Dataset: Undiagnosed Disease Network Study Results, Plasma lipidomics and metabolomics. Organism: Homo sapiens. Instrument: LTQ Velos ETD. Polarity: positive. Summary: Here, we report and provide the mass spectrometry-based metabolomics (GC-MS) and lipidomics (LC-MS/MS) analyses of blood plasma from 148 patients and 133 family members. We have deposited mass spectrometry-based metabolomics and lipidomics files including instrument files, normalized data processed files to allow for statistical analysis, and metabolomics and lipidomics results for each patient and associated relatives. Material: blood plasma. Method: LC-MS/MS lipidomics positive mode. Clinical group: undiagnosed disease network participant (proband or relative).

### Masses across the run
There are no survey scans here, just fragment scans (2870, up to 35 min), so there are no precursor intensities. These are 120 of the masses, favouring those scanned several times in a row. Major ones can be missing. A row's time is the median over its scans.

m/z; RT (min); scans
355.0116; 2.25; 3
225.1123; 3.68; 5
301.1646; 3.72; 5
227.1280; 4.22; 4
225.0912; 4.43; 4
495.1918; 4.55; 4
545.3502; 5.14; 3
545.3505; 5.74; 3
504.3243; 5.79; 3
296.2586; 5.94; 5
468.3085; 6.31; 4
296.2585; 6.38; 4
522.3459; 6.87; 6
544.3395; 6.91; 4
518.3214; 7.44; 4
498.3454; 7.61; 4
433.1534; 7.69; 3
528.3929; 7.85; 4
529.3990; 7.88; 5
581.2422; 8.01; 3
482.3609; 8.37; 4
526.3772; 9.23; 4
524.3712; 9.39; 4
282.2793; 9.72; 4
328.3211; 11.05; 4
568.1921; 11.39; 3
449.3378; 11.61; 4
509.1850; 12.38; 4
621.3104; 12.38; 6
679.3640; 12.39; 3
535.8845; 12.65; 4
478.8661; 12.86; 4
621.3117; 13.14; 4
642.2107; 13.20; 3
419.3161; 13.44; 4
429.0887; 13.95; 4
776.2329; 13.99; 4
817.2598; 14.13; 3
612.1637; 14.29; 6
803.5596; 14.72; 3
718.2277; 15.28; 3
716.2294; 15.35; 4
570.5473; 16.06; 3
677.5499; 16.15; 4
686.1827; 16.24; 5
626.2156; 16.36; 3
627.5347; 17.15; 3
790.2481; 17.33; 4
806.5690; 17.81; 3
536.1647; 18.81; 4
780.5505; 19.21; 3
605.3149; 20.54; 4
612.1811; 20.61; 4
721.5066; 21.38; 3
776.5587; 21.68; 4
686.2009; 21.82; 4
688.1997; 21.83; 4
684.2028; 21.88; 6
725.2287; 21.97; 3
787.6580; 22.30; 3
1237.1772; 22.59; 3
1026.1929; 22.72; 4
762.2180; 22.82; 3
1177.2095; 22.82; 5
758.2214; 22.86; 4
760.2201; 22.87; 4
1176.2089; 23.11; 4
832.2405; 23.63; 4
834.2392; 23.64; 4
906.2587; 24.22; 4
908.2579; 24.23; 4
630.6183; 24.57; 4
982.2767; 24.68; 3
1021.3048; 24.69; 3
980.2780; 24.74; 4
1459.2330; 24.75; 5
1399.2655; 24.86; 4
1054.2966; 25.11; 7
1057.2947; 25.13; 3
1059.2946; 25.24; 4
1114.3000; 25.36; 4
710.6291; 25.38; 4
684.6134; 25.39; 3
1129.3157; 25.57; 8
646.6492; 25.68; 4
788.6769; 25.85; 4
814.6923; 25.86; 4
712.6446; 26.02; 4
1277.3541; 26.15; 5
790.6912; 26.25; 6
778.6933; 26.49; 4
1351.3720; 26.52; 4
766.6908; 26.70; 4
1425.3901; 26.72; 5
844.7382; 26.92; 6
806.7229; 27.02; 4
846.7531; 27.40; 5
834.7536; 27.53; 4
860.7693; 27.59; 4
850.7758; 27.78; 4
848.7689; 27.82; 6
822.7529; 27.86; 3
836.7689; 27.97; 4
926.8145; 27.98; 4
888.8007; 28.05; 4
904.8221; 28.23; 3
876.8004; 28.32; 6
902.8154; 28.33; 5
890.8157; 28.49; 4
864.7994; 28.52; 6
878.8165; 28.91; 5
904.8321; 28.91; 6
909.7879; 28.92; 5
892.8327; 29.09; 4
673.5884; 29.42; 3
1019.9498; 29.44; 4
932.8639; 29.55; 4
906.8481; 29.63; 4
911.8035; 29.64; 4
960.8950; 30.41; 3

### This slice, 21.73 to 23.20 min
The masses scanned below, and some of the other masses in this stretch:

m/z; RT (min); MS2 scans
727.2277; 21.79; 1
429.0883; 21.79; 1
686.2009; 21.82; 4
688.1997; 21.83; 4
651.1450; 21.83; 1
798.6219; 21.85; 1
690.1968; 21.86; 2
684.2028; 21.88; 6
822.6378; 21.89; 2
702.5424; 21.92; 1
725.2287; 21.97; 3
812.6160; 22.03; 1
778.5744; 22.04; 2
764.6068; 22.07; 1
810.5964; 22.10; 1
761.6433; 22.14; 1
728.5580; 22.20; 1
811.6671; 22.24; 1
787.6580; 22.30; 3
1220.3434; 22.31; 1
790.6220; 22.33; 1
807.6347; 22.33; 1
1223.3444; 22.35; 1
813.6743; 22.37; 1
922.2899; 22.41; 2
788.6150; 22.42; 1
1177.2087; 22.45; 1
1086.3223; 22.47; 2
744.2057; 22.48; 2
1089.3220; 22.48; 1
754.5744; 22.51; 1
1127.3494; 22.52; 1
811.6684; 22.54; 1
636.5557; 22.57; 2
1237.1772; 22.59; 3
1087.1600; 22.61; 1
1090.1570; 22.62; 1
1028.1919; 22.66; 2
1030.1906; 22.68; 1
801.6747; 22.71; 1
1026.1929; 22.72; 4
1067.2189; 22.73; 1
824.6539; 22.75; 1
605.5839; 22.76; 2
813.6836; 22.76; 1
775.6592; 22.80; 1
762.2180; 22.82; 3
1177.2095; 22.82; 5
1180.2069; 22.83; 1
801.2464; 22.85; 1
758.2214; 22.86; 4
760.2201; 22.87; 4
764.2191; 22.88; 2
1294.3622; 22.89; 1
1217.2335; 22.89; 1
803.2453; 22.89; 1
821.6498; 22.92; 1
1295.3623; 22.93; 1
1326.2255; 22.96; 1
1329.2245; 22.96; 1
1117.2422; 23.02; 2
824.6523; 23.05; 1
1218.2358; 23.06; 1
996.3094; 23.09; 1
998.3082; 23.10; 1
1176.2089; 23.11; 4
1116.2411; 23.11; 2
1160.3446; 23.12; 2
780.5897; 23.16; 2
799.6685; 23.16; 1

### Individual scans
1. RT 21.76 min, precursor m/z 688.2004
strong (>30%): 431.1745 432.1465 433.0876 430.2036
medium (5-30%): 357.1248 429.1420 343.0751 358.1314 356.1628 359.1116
Ranked ion formulas (unconfirmed): C29H39NO16P+ 0.12.

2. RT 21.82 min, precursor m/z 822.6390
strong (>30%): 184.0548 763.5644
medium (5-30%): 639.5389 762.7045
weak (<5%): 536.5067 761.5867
Best ion formula, uncertain: C48H89NO7P+. A better scan would help confirm this. Some main peaks are unassigned, so the spectrum may be mixed.

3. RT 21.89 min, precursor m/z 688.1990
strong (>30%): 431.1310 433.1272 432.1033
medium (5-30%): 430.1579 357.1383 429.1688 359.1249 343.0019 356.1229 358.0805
Ranked ion formulas (unconfirmed): C29H39NO16P+ 0.11.

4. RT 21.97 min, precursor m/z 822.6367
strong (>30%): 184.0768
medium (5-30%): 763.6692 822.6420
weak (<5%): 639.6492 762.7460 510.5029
Best ion formula, uncertain: C48H89NO7P+.

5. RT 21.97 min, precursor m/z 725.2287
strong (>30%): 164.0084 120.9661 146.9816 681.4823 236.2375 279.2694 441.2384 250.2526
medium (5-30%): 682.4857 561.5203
No confident match or formula.

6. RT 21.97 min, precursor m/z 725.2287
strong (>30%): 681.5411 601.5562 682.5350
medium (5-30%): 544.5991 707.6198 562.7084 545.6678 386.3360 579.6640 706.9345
Best ion formula, uncertain: C33H41O18+. Some main peaks are unassigned, so the spectrum may be mixed.

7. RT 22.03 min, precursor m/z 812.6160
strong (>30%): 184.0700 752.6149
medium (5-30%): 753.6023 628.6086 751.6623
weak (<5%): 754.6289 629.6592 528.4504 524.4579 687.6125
Ion formula C46H87NO8P+; adduct and structure open.

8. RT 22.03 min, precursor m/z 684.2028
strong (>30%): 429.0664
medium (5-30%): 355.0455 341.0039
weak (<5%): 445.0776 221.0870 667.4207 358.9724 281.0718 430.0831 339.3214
Likely siloxane background ion. A better scan would help confirm this.

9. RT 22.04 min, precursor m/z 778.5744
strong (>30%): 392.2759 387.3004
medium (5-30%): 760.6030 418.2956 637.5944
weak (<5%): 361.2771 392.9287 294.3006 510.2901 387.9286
Best ion formula, uncertain: C45H81NO7P+.

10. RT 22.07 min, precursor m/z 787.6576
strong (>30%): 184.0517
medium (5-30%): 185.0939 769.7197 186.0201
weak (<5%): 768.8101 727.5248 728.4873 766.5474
Likely the lipid SM 40:2;O2 (C45H89N2O6P, [M+H]+). The selected precursor is its M+2 isotope peak.

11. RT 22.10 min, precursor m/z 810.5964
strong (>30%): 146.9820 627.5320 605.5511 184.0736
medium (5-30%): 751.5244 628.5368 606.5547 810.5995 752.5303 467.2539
Best ion formula, uncertain: C44H86NNaO8P+. A better scan would help confirm this.
Fragment ions: 810.5995: C44H86NNaO8P+ precursor | 751.5244: C41H77NaO8P+ (C3H9N lost) | 605.5511: C39H73O4+ | 467.2539: C23H41NaO6P+ | 146.9820: C2H5NaO4P+

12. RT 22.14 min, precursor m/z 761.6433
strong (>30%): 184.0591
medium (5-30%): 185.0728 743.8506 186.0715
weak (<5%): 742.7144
Best ion formula, uncertain: C43H88N2O6P+. The selected precursor is its M+2 isotope peak.

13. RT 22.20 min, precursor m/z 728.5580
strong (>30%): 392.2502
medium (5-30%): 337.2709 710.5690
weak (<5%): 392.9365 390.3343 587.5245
Best ion formula, uncertain: C41H79NO7P+. Likely class: Glycerophospholipids.

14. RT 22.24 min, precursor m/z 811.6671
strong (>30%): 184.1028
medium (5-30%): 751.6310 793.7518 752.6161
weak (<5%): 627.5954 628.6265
Ion formula C47H92N2O6P+; adduct and structure open. A better scan would help confirm this.

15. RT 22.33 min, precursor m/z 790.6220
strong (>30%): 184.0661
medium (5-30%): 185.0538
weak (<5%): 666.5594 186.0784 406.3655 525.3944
Best ion formula, uncertain: C44H87NO8P+. The selected precursor is its M+2 isotope peak.

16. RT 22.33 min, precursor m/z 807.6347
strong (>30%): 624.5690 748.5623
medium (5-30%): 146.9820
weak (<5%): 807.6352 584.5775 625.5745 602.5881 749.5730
Tentatively the lipid SM 40:2;O2 (C45H89N2O6P, [M+Na]+).
Fragment ions: 807.6352: C45H89N2NaO6P+ precursor | 748.5623: C42H80NNaO6P+ (C3H9N lost) | 146.9820: C2H5NaO4P+

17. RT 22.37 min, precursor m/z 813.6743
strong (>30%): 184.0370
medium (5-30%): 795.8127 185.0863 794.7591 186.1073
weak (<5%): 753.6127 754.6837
Likely the lipid SM 42:3;O2 (C47H91N2O6P, [M+H]+). The selected precursor is its M+2 isotope peak.

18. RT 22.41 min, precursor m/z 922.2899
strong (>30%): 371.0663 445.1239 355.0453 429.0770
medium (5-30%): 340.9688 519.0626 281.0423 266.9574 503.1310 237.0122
Likely siloxane background ion. A better scan would help confirm this.

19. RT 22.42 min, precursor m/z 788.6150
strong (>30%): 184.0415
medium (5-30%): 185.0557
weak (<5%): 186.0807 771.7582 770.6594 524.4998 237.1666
Best ion formula, uncertain: C44H87NO8P+. Some main peaks are unassigned, so the spectrum may be mixed.

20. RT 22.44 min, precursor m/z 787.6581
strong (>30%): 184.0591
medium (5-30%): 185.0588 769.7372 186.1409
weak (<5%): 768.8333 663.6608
Best ion formula, uncertain: C45H90N2O6P+. The selected precursor is its M+2 isotope peak.

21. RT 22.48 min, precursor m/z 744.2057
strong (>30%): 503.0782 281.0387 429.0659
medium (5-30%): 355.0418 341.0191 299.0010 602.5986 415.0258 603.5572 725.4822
Likely siloxane background ion. A better scan would help confirm this.

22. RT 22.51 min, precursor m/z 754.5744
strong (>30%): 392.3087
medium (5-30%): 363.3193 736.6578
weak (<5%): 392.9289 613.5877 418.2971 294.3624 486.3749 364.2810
C43H81NO7P+; most likely C43H80NO7P as [M+H]+. No structure assigned. Likely class: Glycerophospholipids. A better scan would help confirm this.

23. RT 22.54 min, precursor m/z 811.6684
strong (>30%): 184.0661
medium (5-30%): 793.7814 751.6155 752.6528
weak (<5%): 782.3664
Best ion formula, uncertain: C47H92N2O6P+. A better scan would help confirm this.

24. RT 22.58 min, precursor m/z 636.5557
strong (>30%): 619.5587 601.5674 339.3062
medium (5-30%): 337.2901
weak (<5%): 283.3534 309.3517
Likely inorganic or metal-containing ion.

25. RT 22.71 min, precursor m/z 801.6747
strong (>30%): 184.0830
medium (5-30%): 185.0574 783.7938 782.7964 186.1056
Best ion formula, uncertain: C46H92N2O6P+. The selected precursor is its M+2 isotope peak.

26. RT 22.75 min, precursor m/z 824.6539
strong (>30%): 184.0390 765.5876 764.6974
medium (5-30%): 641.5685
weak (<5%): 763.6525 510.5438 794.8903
C48H91NO7P+; most likely C48H90NO7P as [M+H]+. No structure assigned. A better scan would help confirm this.
Fragment ions: 184.0390: C11H6NO2+

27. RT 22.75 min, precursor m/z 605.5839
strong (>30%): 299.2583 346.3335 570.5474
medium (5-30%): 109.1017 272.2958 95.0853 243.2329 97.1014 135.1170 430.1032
Precursor loses H2O + NH3 to 570.5474. Low-mass fragments fit 135.1170 C10H15+, 109.1017 C8H13+, 97.1014 C7H13+, 95.0853 C7H11+.

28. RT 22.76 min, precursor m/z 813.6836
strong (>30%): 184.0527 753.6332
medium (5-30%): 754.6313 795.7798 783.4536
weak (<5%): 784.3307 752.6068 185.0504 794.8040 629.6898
Lipid SM 42:2;O2 (C47H93N2O6P, [M+H]+); chains and positions are not fixed. A better scan would help confirm this.

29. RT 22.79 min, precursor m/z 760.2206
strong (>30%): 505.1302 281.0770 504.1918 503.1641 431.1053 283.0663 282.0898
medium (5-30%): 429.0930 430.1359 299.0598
Likely siloxane background ion. A better scan would help confirm this.

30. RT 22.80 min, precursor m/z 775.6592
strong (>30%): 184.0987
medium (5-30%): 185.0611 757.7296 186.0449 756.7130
Tentatively the lipid SM 39:1;O2 (C44H89N2O6P, [M+H]+). The selected precursor is its M+2 isotope peak.

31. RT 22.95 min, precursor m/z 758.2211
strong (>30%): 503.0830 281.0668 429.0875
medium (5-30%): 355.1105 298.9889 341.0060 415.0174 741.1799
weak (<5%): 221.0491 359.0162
Likely siloxane background ion.

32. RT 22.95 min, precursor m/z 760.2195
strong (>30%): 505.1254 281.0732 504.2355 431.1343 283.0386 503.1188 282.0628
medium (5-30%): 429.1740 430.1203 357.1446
Likely siloxane background ion. A better scan would help confirm this.

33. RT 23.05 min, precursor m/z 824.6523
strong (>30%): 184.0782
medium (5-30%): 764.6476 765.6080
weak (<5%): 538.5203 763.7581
Ion formula C48H91NO7P+; adduct and structure open. Some main peaks are unassigned, so the spectrum may be mixed.

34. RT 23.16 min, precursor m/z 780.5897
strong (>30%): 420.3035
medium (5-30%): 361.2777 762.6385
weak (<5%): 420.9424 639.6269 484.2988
Best ion formula, uncertain: C45H83NO7P+. A better scan would help confirm this.
Fragment ions: 361.2777: C26H35N+•

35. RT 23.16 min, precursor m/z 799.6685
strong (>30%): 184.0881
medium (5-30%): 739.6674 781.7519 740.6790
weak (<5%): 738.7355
C46H92N2O6P+; most likely C46H91N2O6P as [M+H]+. No structure assigned. A better scan would help confirm this.

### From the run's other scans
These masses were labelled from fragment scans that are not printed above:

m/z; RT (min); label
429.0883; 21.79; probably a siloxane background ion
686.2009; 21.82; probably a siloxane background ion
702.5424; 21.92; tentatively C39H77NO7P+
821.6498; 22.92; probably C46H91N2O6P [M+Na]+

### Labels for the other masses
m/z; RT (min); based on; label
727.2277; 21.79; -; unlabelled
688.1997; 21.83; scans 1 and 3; unlabelled
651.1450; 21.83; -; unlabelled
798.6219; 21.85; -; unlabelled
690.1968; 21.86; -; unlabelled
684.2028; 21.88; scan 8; probably a siloxane background ion
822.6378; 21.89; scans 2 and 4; tentatively C48H89NO7P+ (the spectrum may be mixed)
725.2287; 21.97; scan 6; tentatively C33H41O18+ (the spectrum may be mixed)
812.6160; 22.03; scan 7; probably C46H87NO8P+
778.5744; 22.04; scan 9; tentatively C45H81NO7P+
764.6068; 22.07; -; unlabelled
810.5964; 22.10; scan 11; tentatively C44H86NNaO8P+
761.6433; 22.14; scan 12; perhaps an isotope peak of C43H88N2O6P+
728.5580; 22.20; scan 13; tentatively C41H79NO7P+
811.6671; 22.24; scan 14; probably C47H92N2O6P+
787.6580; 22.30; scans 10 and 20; perhaps an isotope peak of C45H90N2O6P+
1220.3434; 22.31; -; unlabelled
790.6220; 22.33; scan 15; perhaps an isotope peak of C44H87NO8P+
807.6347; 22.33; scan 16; tentatively SM 40:2;O2, C45H89N2O6P [M+Na]+
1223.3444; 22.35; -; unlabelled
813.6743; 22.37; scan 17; perhaps an isotope peak of C47H92N2O6P+
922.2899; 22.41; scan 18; probably a siloxane background ion
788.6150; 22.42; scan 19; tentatively C44H87NO8P+ (the spectrum may be mixed)
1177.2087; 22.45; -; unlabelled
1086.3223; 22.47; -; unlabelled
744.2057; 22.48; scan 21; probably a siloxane background ion
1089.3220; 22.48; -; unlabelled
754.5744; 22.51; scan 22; probably C43H80NO7P [M+H]+
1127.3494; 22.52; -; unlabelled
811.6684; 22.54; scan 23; tentatively C47H92N2O6P+
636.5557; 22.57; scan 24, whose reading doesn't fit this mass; unlabelled
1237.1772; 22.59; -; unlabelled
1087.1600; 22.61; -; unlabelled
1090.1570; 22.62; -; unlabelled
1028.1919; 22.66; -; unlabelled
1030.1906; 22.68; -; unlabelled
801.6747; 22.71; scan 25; perhaps an isotope peak of C46H92N2O6P+
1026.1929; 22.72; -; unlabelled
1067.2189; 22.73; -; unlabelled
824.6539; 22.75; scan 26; probably C48H90NO7P [M+H]+
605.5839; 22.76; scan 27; unlabelled
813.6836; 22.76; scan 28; likely SM 42:2;O2, C47H93N2O6P [M+H]+
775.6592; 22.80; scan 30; perhaps an isotope peak of C44H90N2O6P+
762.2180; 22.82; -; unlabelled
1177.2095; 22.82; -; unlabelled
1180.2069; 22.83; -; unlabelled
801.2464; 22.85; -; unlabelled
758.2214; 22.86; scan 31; probably a siloxane background ion
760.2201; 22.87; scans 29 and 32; probably a siloxane background ion
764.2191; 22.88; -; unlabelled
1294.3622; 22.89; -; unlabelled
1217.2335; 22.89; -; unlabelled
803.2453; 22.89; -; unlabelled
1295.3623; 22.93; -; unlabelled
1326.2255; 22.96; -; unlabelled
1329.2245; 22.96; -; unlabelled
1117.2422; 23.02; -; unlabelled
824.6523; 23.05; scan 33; probably C48H91NO7P+ (the spectrum may be mixed)
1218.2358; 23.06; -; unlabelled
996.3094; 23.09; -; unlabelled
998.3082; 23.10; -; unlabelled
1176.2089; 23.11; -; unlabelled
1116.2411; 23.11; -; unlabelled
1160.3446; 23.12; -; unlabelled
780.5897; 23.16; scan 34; tentatively C45H83NO7P+
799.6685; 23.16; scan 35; probably C46H91N2O6P [M+H]+